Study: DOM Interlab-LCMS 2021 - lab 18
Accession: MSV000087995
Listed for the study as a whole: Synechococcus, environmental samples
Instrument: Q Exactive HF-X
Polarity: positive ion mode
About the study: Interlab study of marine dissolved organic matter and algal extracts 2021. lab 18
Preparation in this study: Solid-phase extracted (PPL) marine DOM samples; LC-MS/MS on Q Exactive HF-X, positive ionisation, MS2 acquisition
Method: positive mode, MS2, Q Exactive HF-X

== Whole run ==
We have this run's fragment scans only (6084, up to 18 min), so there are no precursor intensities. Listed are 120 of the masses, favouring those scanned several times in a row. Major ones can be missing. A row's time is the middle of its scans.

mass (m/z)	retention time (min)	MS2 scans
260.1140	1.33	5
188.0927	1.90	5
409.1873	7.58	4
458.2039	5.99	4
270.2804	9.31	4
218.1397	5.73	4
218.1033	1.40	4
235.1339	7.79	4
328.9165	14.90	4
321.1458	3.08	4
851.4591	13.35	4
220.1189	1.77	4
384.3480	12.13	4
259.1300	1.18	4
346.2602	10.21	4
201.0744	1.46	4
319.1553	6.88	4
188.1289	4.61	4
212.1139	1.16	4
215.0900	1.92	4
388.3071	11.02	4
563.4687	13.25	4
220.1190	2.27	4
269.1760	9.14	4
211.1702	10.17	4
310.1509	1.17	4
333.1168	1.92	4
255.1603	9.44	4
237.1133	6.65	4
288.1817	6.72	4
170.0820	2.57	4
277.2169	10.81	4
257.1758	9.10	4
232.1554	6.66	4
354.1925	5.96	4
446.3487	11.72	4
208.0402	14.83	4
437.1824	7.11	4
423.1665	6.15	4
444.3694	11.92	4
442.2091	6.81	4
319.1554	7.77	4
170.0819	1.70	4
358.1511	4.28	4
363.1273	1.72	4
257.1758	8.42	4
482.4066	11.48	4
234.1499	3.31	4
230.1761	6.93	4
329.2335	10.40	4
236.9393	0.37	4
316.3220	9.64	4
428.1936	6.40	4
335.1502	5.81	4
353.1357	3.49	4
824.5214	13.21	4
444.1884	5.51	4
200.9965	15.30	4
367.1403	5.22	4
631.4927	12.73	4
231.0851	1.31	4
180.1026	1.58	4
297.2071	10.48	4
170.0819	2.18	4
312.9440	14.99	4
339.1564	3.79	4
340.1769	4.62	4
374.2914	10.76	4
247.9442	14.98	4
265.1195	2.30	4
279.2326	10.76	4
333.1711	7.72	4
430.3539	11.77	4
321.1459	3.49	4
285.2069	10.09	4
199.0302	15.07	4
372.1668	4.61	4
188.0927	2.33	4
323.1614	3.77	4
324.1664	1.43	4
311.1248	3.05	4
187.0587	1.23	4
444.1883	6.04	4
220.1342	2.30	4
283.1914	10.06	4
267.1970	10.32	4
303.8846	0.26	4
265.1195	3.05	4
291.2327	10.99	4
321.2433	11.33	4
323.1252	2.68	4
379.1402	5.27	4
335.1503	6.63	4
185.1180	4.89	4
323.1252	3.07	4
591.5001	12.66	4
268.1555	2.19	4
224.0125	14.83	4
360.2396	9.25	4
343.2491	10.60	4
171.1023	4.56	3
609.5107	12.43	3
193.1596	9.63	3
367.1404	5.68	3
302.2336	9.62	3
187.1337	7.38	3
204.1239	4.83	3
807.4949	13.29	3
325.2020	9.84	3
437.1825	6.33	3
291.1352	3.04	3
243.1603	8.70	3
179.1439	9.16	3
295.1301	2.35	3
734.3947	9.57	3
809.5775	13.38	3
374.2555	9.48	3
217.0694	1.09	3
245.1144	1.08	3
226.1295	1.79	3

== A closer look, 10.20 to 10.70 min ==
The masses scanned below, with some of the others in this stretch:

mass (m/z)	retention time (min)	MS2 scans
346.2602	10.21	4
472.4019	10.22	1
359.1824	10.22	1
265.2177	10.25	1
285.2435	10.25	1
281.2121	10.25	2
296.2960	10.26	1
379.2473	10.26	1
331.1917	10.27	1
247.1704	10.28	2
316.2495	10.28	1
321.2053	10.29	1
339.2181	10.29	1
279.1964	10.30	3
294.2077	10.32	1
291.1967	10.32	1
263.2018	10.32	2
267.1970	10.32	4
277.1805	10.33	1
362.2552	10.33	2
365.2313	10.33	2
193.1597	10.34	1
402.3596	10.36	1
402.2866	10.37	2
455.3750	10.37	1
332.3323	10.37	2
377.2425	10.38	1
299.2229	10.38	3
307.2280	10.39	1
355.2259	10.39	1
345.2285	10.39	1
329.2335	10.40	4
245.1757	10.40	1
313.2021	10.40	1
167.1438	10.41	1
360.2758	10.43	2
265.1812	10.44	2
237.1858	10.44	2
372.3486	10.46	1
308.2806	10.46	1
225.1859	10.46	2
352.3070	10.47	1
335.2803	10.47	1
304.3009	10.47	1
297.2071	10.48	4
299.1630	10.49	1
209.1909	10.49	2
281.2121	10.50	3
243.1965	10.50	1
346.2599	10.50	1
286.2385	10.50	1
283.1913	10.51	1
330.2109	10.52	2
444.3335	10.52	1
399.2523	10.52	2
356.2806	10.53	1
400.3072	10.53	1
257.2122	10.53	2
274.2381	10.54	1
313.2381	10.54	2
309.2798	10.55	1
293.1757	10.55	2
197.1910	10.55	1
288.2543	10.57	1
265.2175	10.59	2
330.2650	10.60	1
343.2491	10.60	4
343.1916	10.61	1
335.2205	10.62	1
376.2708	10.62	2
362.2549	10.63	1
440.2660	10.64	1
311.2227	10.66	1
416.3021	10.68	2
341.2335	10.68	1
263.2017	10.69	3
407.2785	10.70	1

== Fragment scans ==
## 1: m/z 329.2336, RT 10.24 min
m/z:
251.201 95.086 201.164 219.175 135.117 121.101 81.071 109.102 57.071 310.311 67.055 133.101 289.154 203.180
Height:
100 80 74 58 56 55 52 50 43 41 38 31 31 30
Ion C18H33O5+, likely [M+H]+ of C18H32O5; structure open.
Annotated peaks: m/z 57.071 C4H9+; m/z 67.055 C5H7+; m/z 81.071 C6H9+; m/z 95.086 C7H11+; m/z 109.102 C8H13+; m/z 121.101 C9H13+; m/z 133.101 C10H13+; m/z 135.117 C10H15+; m/z 201.164 C15H21+; m/z 203.180 C15H23+; m/z 219.175 C15H23O+; m/z 251.201 C16H27O2+

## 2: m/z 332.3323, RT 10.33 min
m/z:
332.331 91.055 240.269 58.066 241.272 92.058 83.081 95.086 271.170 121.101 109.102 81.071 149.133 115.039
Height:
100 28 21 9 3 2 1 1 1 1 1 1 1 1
Benzyl-dimethyl-tetradecylammonium, CCCCCCCCCCCCCC[N+](C)(C)Cc1ccccc1 or a close isomer (C23H42N, [M]+). Likely class: Benzene and substituted derivatives.
Annotated peaks: m/z 58.066 C3H8N+; m/z 91.055 C7H7+; m/z 240.269 C16H34N+; m/z 332.331 C23H42N+ (precursor)

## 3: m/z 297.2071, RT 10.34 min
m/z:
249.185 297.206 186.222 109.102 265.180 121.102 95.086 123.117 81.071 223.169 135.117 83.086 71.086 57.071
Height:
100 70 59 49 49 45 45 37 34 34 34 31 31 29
Ion formula probably C17H29O4+.
Annotated peaks: m/z 57.071 C4H9+; m/z 71.086 C5H11+; m/z 81.071 C6H9+; m/z 83.086 C6H11+; m/z 95.086 C7H11+; m/z 109.102 C8H13+; m/z 121.102 C9H13+; m/z 123.117 C9H15+; m/z 135.117 C10H15+; m/z 223.169 C14H23O2+; m/z 249.185 C16H25O2+; m/z 265.180 C16H25O3+; m/z 297.206 C17H29O4+ (precursor)

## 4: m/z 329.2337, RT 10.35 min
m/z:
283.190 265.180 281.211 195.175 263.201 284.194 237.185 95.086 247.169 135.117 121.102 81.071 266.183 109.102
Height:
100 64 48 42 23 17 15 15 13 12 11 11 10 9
Ion C18H33O5+, likely [M+H]+ of C18H32O5; structure open.
Annotated peaks: m/z 81.071 C6H9+; m/z 95.086 C7H11+; m/z 109.102 C8H13+; m/z 121.102 C9H13+; m/z 135.117 C10H15+; m/z 195.175 C13H23O+; m/z 237.185 C15H25O2+; m/z 247.169 C16H23O2+; m/z 263.201 C17H27O2+; m/z 265.180 C16H25O3+; m/z 281.211 C17H29O3+; m/z 283.190 C16H27O4+

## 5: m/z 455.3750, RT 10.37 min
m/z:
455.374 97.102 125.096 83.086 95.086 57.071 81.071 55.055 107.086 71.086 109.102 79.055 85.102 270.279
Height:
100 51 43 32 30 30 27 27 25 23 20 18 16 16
Ion formula probably C27H51O5+.
Annotated peaks: m/z 55.055 C4H7+; m/z 57.071 C4H9+; m/z 71.086 C5H11+; m/z 79.055 C6H7+; m/z 81.071 C6H9+; m/z 83.086 C6H11+; m/z 85.102 C6H13+; m/z 95.086 C7H11+; m/z 97.102 C7H13+; m/z 107.086 C8H11+; m/z 109.102 C8H13+; m/z 125.096 C8H13O+; m/z 455.374 C27H51O5+ (precursor)

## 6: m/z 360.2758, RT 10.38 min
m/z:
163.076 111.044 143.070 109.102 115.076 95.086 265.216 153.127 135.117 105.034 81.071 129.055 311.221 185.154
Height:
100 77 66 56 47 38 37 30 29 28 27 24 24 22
Ion formula probably C19H38NO5+.
Annotated peaks: m/z 81.071 C6H9+; m/z 95.086 C7H11+; m/z 105.034 C7H5O+; m/z 109.102 C8H13+; m/z 111.044 C6H7O2+; m/z 115.076 C6H11O2+; m/z 129.055 C6H9O3+; m/z 135.117 C10H15+; m/z 143.070 C7H11O3+; m/z 153.127 C10H17O+; m/z 163.076 C10H11O2+; m/z 185.154 C11H21O2+; m/z 265.216 C17H29O2+; m/z 311.221 C18H31O4+

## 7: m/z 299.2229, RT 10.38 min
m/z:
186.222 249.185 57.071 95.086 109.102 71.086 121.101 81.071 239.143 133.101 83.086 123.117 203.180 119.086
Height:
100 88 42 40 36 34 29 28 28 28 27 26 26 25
Ion formula probably C17H31O4+. This scan alone may not settle the call.
Annotated peaks: m/z 57.071 C4H9+; m/z 71.086 C5H11+; m/z 81.071 C6H9+; m/z 83.086 C6H11+; m/z 95.086 C7H11+; m/z 109.102 C8H13+; m/z 119.086 C9H11+; m/z 121.101 C9H13+; m/z 123.117 C9H15+; m/z 133.101 C10H13+; m/z 203.180 C15H23+; m/z 249.185 C16H25O2+

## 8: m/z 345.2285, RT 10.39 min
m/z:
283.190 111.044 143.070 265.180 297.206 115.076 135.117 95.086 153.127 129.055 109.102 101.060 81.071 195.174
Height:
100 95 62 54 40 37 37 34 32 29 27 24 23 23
Ion formula probably C18H33O6+.
Annotated peaks: m/z 81.071 C6H9+; m/z 95.086 C7H11+; m/z 101.060 C5H9O2+; m/z 109.102 C8H13+; m/z 111.044 C6H7O2+; m/z 115.076 C6H11O2+; m/z 129.055 C6H9O3+; m/z 135.117 C10H15+; m/z 143.070 C7H11O3+; m/z 153.127 C10H17O+; m/z 195.174 C13H23O+; m/z 265.180 C16H25O3+; m/z 283.190 C16H27O4+; m/z 297.206 C17H29O4+

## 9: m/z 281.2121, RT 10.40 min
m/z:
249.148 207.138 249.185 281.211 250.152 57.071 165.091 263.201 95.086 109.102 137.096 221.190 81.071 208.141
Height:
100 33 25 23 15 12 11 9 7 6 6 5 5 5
Ion formula C17H29O3+; adduct and structure open.

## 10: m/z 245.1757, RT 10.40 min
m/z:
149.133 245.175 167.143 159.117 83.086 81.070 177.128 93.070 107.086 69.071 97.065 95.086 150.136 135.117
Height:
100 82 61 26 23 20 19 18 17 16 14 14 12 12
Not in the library, but it fragments like Dodecanedioic acid (O=C(O)CCCCCCCCCCC(=O)O) offset by +14.0157 = +CH2. So [M+H]+ of C13H24O4. Reads as one more CH2 (methylated form or homolog). Treat the relationship as a lead only.
Annotated peaks: m/z 69.071 C5H9+; m/z 81.070 C6H9+; m/z 83.086 C6H11+; m/z 93.070 C7H9+; m/z 95.086 C7H11+; m/z 97.065 C6H9O+; m/z 107.086 C8H11+; m/z 135.117 C10H15+; m/z 149.133 C11H17+; m/z 159.117 C12H15+; m/z 167.143 C11H19O+; m/z 177.128 C12H17O+; m/z 245.175 C13H25O4+ (precursor)

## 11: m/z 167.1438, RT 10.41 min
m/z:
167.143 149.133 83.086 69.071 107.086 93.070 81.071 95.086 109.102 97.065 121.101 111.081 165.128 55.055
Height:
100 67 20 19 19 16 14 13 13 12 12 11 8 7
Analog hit: 12-Hydroxy lauric acid | O=C(O)CCCCCCCCCCCO | [M+H-2H2O]+ | delta -14.0157 | -CH2. Ion formula C11H19O+. The formula is firmer than the structure.
Annotated peaks: m/z 55.055 C4H7+; m/z 69.071 C5H9+; m/z 81.071 C6H9+; m/z 83.086 C6H11+; m/z 93.070 C7H9+; m/z 95.086 C7H11+; m/z 97.065 C6H9O+; m/z 107.086 C8H11+; m/z 109.102 C8H13+; m/z 111.081 C7H11O+; m/z 121.101 C9H13+; m/z 149.133 C11H17+; m/z 167.143 C11H19O+ (precursor)

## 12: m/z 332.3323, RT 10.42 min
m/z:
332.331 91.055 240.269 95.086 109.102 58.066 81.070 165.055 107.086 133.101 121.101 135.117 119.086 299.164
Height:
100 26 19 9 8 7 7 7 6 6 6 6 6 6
[M]+ of C23H42N; probably Benzyl-dimethyl-tetradecylammonium, CCCCCCCCCCCCCC[N+](C)(C)Cc1ccccc1 or a near isomer.
Annotated peaks: m/z 58.066 C3H8N+; m/z 81.070 C6H9+; m/z 91.055 C7H7+; m/z 95.086 C7H11+; m/z 107.086 C8H11+; m/z 109.102 C8H13+; m/z 119.086 C9H11+; m/z 121.101 C9H13+; m/z 133.101 C10H13+; m/z 135.117 C10H15+; m/z 240.269 C16H34N+; m/z 332.331 C23H42N+ (precursor)

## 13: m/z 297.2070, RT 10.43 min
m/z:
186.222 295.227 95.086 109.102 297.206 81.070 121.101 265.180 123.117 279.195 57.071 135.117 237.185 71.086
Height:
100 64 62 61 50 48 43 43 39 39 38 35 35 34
Ion C17H29O4+, likely [M+H]+ of C17H28O4; structure open. This scan alone may not settle the call.
Annotated peaks: m/z 57.071 C4H9+; m/z 71.086 C5H11+; m/z 81.070 C6H9+; m/z 95.086 C7H11+; m/z 109.102 C8H13+; m/z 121.101 C9H13+; m/z 123.117 C9H15+; m/z 135.117 C10H15+; m/z 237.185 C15H25O2+; m/z 265.180 C16H25O3+; m/z 279.195 C17H27O3+; m/z 297.206 C17H29O4+ (precursor)

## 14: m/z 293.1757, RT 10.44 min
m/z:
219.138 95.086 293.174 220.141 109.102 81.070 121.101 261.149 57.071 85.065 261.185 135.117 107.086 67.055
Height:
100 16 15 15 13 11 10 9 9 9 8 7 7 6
Ion formula C17H25O4+; adduct and structure open.
Annotated peaks: m/z 57.071 C4H9+; m/z 67.055 C5H7+; m/z 81.070 C6H9+; m/z 85.065 C5H9O+; m/z 95.086 C7H11+; m/z 107.086 C8H11+; m/z 109.102 C8H13+; m/z 121.101 C9H13+; m/z 135.117 C10H15+; m/z 219.138 C14H19O2+; m/z 261.149 C16H21O3+; m/z 293.174 C17H25O4+ (precursor)

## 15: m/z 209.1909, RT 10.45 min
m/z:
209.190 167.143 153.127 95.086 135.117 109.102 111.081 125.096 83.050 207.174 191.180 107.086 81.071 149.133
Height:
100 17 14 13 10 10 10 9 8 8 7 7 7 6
Ion formula C14H25O+; adduct and structure open.
Annotated peaks: m/z 81.071 C6H9+; m/z 83.050 C5H7O+; m/z 95.086 C7H11+; m/z 107.086 C8H11+; m/z 109.102 C8H13+; m/z 111.081 C7H11O+; m/z 125.096 C8H13O+; m/z 135.117 C10H15+; m/z 149.133 C11H17+; m/z 153.127 C10H17O+; m/z 167.143 C11H19O+; m/z 191.180 C14H23+; m/z 209.190 C14H25O+ (precursor)

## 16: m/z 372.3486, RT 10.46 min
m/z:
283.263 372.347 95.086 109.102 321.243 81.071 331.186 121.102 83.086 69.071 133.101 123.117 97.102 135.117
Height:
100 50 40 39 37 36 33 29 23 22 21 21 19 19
Ion formula probably C22H46NO3+.
Annotated peaks: m/z 69.071 C5H9+; m/z 81.071 C6H9+; m/z 83.086 C6H11+; m/z 95.086 C7H11+; m/z 97.102 C7H13+; m/z 109.102 C8H13+; m/z 121.102 C9H13+; m/z 123.117 C9H15+; m/z 133.101 C10H13+; m/z 135.117 C10H15+; m/z 283.263 C18H35O2+; m/z 372.347 C22H46NO3+ (precursor)

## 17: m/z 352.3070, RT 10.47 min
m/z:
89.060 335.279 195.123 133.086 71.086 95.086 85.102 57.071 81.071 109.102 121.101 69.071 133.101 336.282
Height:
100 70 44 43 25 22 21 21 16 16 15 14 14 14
Ion C18H42NO5+, likely [M+NH4]+ of C18H38O5; structure open. Likely class: Organooxygen compounds.
Candidates for C18H38O5 [M+NH4]+, with the chance of each: 2-[2-[2-(2-decoxyethoxy)ethoxy]ethoxy]ethanol, CCCCCCCCCCOCCOCCOCCOCCO (0.44); 2-[2-[2-[2-(8-methylnonoxy)ethoxy]ethoxy]ethoxy]ethanol, CC(C)CCCCCCCOCCOCCOCCOCCO (0.04); something else (0.52)
Annotated peaks: m/z 57.071 C4H9+; m/z 69.071 C5H9+; m/z 71.086 C5H11+; m/z 81.071 C6H9+; m/z 85.102 C6H13+; m/z 95.086 C7H11+; m/z 109.102 C8H13+; m/z 121.101 C9H13+; m/z 133.101 C10H13+; m/z 195.123 C8H19O5+; m/z 335.279 C18H39O5+

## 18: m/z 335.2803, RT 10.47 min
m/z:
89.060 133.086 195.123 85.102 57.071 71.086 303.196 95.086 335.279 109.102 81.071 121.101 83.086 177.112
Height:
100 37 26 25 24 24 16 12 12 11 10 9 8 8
Appears at about the same time as scan 17, and together they fit one molecule, C18H38O5, as [M+NH4]+ there and [M+H]+ here. So this ion is probably C18H39O5+.
Candidates for C18H38O5 [M+H]+, with the chance of each: 2-[2-[2-(2-decoxyethoxy)ethoxy]ethoxy]ethanol, CCCCCCCCCCOCCOCCOCCOCCO (0.17); something else (0.83)
Annotated peaks: m/z 57.071 C4H9+; m/z 71.086 C5H11+; m/z 81.071 C6H9+; m/z 83.086 C6H11+; m/z 85.102 C6H13+; m/z 95.086 C7H11+; m/z 109.102 C8H13+; m/z 121.101 C9H13+; m/z 195.123 C8H19O5+; m/z 335.279 C18H39O5+ (precursor)

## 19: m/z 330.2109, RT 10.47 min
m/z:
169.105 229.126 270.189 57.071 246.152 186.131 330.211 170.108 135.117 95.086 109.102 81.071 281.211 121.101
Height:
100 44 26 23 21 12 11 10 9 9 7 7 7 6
Ion formula probably C17H32NO3S+. This scan alone may not settle the call.
Annotated peaks: m/z 57.071 C4H9+; m/z 81.071 C6H9+; m/z 95.086 C7H11+; m/z 109.102 C8H13+; m/z 121.101 C9H13+; m/z 135.117 C10H15+; m/z 169.105 C10H17S+; m/z 186.131 C10H20NS+; m/z 229.126 C12H21O2S+; m/z 246.152 C12H24NO2S+; m/z 270.189 C15H28NOS+; m/z 281.211 C17H29O3+; m/z 330.211 C17H32NO3S+ (precursor)

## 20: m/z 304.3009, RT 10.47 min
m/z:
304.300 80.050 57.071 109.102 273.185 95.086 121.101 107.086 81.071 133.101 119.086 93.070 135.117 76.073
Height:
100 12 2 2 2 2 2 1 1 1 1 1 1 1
Cetylpyridinium, CCCCCCCCCCCCCCCC[n+]1ccccc1 or a close isomer (C21H38N, [M]+).
Annotated peaks: m/z 57.071 C4H9+; m/z 80.050 C5H6N+; m/z 81.071 C6H9+; m/z 93.070 C7H9+; m/z 95.086 C7H11+; m/z 107.086 C8H11+; m/z 109.102 C8H13+; m/z 119.086 C9H11+; m/z 121.101 C9H13+; m/z 133.101 C10H13+; m/z 135.117 C10H15+; m/z 304.300 C21H38N+ (precursor)

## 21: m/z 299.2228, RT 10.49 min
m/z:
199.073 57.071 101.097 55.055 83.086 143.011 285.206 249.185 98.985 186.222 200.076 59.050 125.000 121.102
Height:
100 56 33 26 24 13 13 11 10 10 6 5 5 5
Ion C17H31O4+, likely [M+H]+ of C17H30O4; structure open.
Annotated peaks: m/z 55.055 C4H7+; m/z 57.071 C4H9+; m/z 59.050 C3H7O+; m/z 83.086 C6H11+; m/z 101.097 C6H13O+; m/z 121.102 C9H13+; m/z 249.185 C16H25O2+; m/z 285.206 C16H29O4+

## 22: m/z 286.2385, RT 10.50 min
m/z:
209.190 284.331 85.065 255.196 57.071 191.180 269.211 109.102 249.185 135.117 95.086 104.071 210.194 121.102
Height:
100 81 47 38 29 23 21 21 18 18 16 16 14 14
Ion C16H32NO3+, likely [M+NH4]+ of C16H28O3; structure open.
Annotated peaks: m/z 57.071 C4H9+; m/z 85.065 C5H9O+; m/z 95.086 C7H11+; m/z 109.102 C8H13+; m/z 121.102 C9H13+; m/z 135.117 C10H15+; m/z 191.180 C14H23+; m/z 209.190 C14H25O+; m/z 255.196 C15H27O3+; m/z 269.211 C16H29O3+

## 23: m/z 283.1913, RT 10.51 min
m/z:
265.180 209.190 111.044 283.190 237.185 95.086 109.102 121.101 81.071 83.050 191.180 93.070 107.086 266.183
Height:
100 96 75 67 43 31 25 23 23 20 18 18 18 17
Ion formula C16H27O4+; adduct and structure open.
Annotated peaks: m/z 81.071 C6H9+; m/z 83.050 C5H7O+; m/z 93.070 C7H9+; m/z 95.086 C7H11+; m/z 107.086 C8H11+; m/z 109.102 C8H13+; m/z 111.044 C6H7O2+; m/z 121.101 C9H13+; m/z 191.180 C14H23+; m/z 209.190 C14H25O+; m/z 237.185 C15H25O2+; m/z 265.180 C16H25O3+; m/z 283.190 C16H27O4+ (precursor)

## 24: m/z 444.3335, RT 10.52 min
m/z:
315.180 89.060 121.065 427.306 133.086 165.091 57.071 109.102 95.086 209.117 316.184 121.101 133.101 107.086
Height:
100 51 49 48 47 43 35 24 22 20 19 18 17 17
[M+NH4]+ of C24H42O6; best candidate, uncertain: CC(C)(C)CC(C)(C)c1ccc(OCCOCCOCCOCCOCCO)cc1.
Candidates for C24H42O6 [M+NH4]+, with the chance of each: CC(C)(C)CC(C)(C)c1ccc(OCCOCCOCCOCCOCCO)cc1 (0.56); something else (0.44)
Annotated peaks: m/z 57.071 C4H9+; m/z 95.086 C7H11+; m/z 107.086 C8H11+; m/z 109.102 C8H13+; m/z 121.065 C8H9O+; m/z 121.101 C9H13+; m/z 133.101 C10H13+; m/z 165.091 C10H13O2+; m/z 209.117 C12H17O3+; m/z 315.180 C16H27O6+; m/z 427.306 C24H43O6+

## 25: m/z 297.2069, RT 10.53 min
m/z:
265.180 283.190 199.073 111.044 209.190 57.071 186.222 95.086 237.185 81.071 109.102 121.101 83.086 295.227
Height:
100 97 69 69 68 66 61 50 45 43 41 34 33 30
Ion C17H29O4+, likely [M+H]+ of C17H28O4; structure open.
Annotated peaks: m/z 57.071 C4H9+; m/z 81.071 C6H9+; m/z 83.086 C6H11+; m/z 95.086 C7H11+; m/z 109.102 C8H13+; m/z 111.044 C6H7O2+; m/z 121.101 C9H13+; m/z 209.190 C14H25O+; m/z 237.185 C15H25O2+; m/z 265.180 C16H25O3+; m/z 283.190 C16H27O4+

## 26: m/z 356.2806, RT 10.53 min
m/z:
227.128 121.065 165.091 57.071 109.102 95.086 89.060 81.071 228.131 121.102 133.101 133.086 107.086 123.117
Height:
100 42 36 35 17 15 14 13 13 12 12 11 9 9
Ion C20H38NO4+, likely [M+NH4]+ of C20H34O4; structure open.
Candidates for C20H34O4 [M+NH4]+, with the chance of each: CC(C)(C)CC(C)(C)c1ccc(OCCOCCOCCO)cc1 (0.44); 2-[2-[2-(2,6-ditert-butylphenoxy)ethoxy]ethoxy]ethanol, CC(C)(C)c1cccc(C(C)(C)C)c1OCCOCCOCCO (0.06); something else (0.50)
Annotated peaks: m/z 57.071 C4H9+; m/z 81.071 C6H9+; m/z 95.086 C7H11+; m/z 107.086 C8H11+; m/z 109.102 C8H13+; m/z 121.065 C8H9O+; m/z 121.102 C9H13+; m/z 123.117 C9H15+; m/z 133.101 C10H13+; m/z 165.091 C10H13O2+; m/z 227.128 C12H19O4+

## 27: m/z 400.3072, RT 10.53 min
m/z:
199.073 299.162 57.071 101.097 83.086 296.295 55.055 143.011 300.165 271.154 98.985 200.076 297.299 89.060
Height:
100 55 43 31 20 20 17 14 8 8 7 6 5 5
Ion formula C22H42NO5+; adduct and structure open. Some main peaks are unassigned, so the spectrum may be mixed.

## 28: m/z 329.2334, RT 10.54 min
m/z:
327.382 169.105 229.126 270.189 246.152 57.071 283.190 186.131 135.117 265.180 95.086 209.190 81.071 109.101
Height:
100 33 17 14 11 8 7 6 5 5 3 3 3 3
Ion formula C18H33O5+; adduct and structure open. This scan alone may not settle the call. Some main peaks are unassigned, so the spectrum may be mixed.

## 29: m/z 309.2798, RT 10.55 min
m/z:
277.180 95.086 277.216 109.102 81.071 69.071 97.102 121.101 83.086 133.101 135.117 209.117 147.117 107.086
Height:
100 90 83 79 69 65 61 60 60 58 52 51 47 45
Ion formula C20H37O2+; adduct and structure open.
Annotated peaks: m/z 69.071 C5H9+; m/z 81.071 C6H9+; m/z 83.086 C6H11+; m/z 95.086 C7H11+; m/z 97.102 C7H13+; m/z 107.086 C8H11+; m/z 109.102 C8H13+; m/z 121.101 C9H13+; m/z 133.101 C10H13+; m/z 135.117 C10H15+; m/z 147.117 C11H15+

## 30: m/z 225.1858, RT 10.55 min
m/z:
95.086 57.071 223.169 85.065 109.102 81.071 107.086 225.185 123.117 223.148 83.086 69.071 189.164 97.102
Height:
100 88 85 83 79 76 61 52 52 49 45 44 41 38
Ion formula C14H25O2+; adduct and structure open.
Annotated peaks: m/z 57.071 C4H9+; m/z 69.071 C5H9+; m/z 81.071 C6H9+; m/z 83.086 C6H11+; m/z 85.065 C5H9O+; m/z 95.086 C7H11+; m/z 97.102 C7H13+; m/z 107.086 C8H11+; m/z 109.102 C8H13+; m/z 123.117 C9H15+; m/z 189.164 C14H21+; m/z 225.185 C14H25O2+ (precursor)

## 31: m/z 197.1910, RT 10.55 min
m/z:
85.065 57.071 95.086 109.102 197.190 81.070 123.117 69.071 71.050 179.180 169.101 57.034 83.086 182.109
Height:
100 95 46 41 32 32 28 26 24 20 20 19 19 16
Ion formula C13H25O+; adduct and structure open.
Annotated peaks: m/z 57.034 C3H5O+; m/z 57.071 C4H9+; m/z 69.071 C5H9+; m/z 71.050 C4H7O+; m/z 81.070 C6H9+; m/z 83.086 C6H11+; m/z 85.065 C5H9O+; m/z 95.086 C7H11+; m/z 109.102 C8H13+; m/z 123.117 C9H15+; m/z 179.180 C13H23+; m/z 197.190 C13H25O+ (precursor)

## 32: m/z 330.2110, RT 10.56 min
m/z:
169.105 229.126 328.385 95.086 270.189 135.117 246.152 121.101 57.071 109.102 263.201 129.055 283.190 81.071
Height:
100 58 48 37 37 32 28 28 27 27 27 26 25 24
Ion formula probably C17H32NO3S+.
Annotated peaks: m/z 57.071 C4H9+; m/z 81.071 C6H9+; m/z 95.086 C7H11+; m/z 109.102 C8H13+; m/z 121.101 C9H13+; m/z 129.055 C6H9O3+; m/z 135.117 C10H15+; m/z 169.105 C10H17S+; m/z 229.126 C12H21O2S+; m/z 246.152 C12H24NO2S+; m/z 263.201 C17H27O2+; m/z 270.189 C15H28NOS+

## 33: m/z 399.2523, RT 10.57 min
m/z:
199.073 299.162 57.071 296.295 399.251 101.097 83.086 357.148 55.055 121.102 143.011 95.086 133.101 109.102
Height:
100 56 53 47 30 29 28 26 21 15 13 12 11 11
[M+H]+ of C18H39O7P, probably Tri(butoxyethyl)phosphate, CCCCOCCOP(=O)(OCCOCCCC)OCCOCCCC. Likely class: Organic phosphoric acids and derivatives.
Candidates for C18H39O7P [M+H]+, with the chance of each: Tri(butoxyethyl)phosphate, CCCCOCCOP(=O)(OCCOCCCC)OCCOCCCC (0.84); something else (0.16)
Annotated peaks: m/z 55.055 C4H7+; m/z 57.071 C4H9+ from *CCCC; m/z 83.086 C6H11+; m/z 95.086 C7H11+; m/z 101.097 C6H13O+ from *CCOCCCC; m/z 109.102 C8H13+; m/z 121.102 C9H13+; m/z 133.101 C10H13+; m/z 143.011 C2H8O5P+; m/z 199.073 C6H16O5P+; m/z 299.162 C12H28O6P+ from *OP(=O)(OCCOCCCC)OCCOCCCC; m/z 399.251 C18H40O7P+ (precursor)

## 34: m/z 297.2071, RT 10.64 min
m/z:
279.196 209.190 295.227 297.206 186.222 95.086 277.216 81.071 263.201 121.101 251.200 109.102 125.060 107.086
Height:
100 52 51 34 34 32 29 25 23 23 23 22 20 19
Ion formula C17H29O4+; adduct and structure open.
Annotated peaks: m/z 81.071 C6H9+; m/z 95.086 C7H11+; m/z 107.086 C8H11+; m/z 109.102 C8H13+; m/z 121.101 C9H13+; m/z 125.060 C7H9O2+; m/z 209.190 C14H25O+; m/z 251.200 C16H27O2+; m/z 279.196 C17H27O3+; m/z 297.206 C17H29O4+ (precursor)

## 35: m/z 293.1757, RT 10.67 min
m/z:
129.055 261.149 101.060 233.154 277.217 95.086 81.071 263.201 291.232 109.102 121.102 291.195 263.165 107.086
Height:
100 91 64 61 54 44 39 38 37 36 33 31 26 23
Ion formula C17H25O4+; adduct and structure open.
Annotated peaks: m/z 81.071 C6H9+; m/z 95.086 C7H11+; m/z 101.060 C5H9O2+; m/z 107.086 C8H11+; m/z 109.102 C8H13+; m/z 121.102 C9H13+; m/z 129.055 C6H9O3+; m/z 233.154 C15H21O2+; m/z 261.149 C16H21O3+; m/z 263.165 C16H23O3+

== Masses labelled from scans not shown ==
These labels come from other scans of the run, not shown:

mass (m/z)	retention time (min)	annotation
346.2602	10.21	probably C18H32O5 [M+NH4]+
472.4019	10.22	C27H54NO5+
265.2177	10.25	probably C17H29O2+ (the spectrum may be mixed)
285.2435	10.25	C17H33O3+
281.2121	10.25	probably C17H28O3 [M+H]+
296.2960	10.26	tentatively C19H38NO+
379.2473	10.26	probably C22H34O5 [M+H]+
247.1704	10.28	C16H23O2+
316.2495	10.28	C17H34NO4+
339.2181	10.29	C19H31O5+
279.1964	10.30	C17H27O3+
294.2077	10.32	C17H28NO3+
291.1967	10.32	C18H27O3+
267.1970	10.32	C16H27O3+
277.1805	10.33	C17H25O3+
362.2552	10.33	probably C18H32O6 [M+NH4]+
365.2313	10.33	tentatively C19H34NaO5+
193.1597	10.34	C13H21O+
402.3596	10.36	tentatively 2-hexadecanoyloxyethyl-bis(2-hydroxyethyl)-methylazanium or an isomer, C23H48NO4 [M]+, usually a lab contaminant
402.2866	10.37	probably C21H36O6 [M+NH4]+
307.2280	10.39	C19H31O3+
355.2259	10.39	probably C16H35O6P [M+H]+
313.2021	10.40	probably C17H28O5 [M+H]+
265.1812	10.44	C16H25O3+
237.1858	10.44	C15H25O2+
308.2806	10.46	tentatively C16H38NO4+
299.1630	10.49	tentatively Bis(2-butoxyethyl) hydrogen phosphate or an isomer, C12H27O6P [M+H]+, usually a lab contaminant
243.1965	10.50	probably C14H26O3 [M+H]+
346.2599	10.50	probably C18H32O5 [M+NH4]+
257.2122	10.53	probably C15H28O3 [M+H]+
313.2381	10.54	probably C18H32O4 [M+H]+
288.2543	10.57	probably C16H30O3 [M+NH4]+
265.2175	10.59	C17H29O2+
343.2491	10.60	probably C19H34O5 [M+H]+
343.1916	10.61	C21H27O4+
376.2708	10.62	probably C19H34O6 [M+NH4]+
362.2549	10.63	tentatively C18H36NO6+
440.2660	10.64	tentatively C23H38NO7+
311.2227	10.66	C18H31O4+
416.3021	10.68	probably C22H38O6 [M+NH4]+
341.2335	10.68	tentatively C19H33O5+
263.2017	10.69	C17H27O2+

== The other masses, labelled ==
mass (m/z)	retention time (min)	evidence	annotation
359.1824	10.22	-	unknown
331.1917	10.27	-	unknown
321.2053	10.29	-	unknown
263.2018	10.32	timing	probably [M+H-H2O]+ of the molecule that gives 281.2121 (C17H28O3)
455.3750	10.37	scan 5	tentatively C27H51O5+
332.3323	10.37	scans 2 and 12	Benzyl-dimethyl-tetradecylammonium or an isomer, C23H42N [M]+, usually a lab contaminant
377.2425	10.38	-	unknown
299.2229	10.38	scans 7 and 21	probably C17H30O4 [M+H]+
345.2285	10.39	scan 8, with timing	probably [M+H]+ of the molecule that gives 362.2552 (C18H32O6)
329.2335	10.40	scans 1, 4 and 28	probably C18H32O5 [M+H]+
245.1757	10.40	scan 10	probably C13H24O4 [M+H]+
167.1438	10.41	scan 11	C11H19O+
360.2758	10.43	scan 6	tentatively C19H38NO5+
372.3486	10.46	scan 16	tentatively C22H46NO3+
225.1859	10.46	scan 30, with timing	probably [M+H-H2O]+ of the molecule that gives 243.1965 (C14H26O3)
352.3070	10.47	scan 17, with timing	probably [M+NH4]+ of the molecule that gives 335.2803 (C18H38O5)
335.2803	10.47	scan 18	probably C18H38O5 [M+H]+
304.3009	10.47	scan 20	Cetylpyridinium or an isomer, C21H38N [M]+, usually a lab contaminant
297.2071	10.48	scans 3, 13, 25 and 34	probably C17H28O4 [M+H]+
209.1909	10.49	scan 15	C14H25O+
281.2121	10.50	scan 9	probably C17H29O3+
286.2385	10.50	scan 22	probably C16H28O3 [M+NH4]+
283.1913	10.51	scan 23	C16H27O4+
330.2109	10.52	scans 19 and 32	tentatively C17H32NO3S+
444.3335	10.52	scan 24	tentatively CC(C)(C)CC(C)(C)c1ccc(OCCOCCOCCOCCOCCO)cc1, C24H42O6 [M+NH4]+, usually a lab contaminant
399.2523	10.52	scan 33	likely Tri(butoxyethyl)phosphate, C18H39O7P [M+H]+, usually a lab contaminant
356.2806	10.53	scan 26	probably C20H34O4 [M+NH4]+
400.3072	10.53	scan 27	probably C22H42NO5+ (the spectrum may be mixed)
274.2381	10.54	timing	probably [M+NH4]+ of the molecule that gives 257.2122 (C15H28O3)
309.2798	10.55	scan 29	C20H37O2+
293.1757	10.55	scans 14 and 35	C17H25O4+
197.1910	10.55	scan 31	C13H25O+
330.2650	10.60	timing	probably [M+NH4]+ of the molecule that gives 313.2381 (C18H32O4)
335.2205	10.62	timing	probably [M+Na]+ of the molecule that gives 313.2381 (C18H32O4)
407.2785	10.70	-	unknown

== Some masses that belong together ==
- At 10.25 min, 2 masses probably come from one molecule, C17H28O3: 281.2121 [M+H]+ and 263.2018 [M+H-H2O]+.
- At 10.33 min, 2 masses probably come from one molecule, C18H32O6: 362.2552 [M+NH4]+ and 345.2285 [M+H]+.
- At 10.47 min, 2 masses probably come from one molecule, C18H38O5: 335.2803 [M+H]+ and 352.3070 [M+NH4]+.
- At 10.50 min, 2 masses probably come from one molecule, C14H26O3: 243.1965 [M+H]+ and 225.1859 [M+H-H2O]+.
- At 10.53 min, 2 masses probably come from one molecule, C15H28O3: 257.2122 [M+H]+ and 274.2381 [M+NH4]+.
- At 10.54 min, 3 masses probably come from one molecule, C18H32O4: 313.2381 [M+H]+, 335.2205 [M+Na]+ and 330.2650 [M+NH4]+.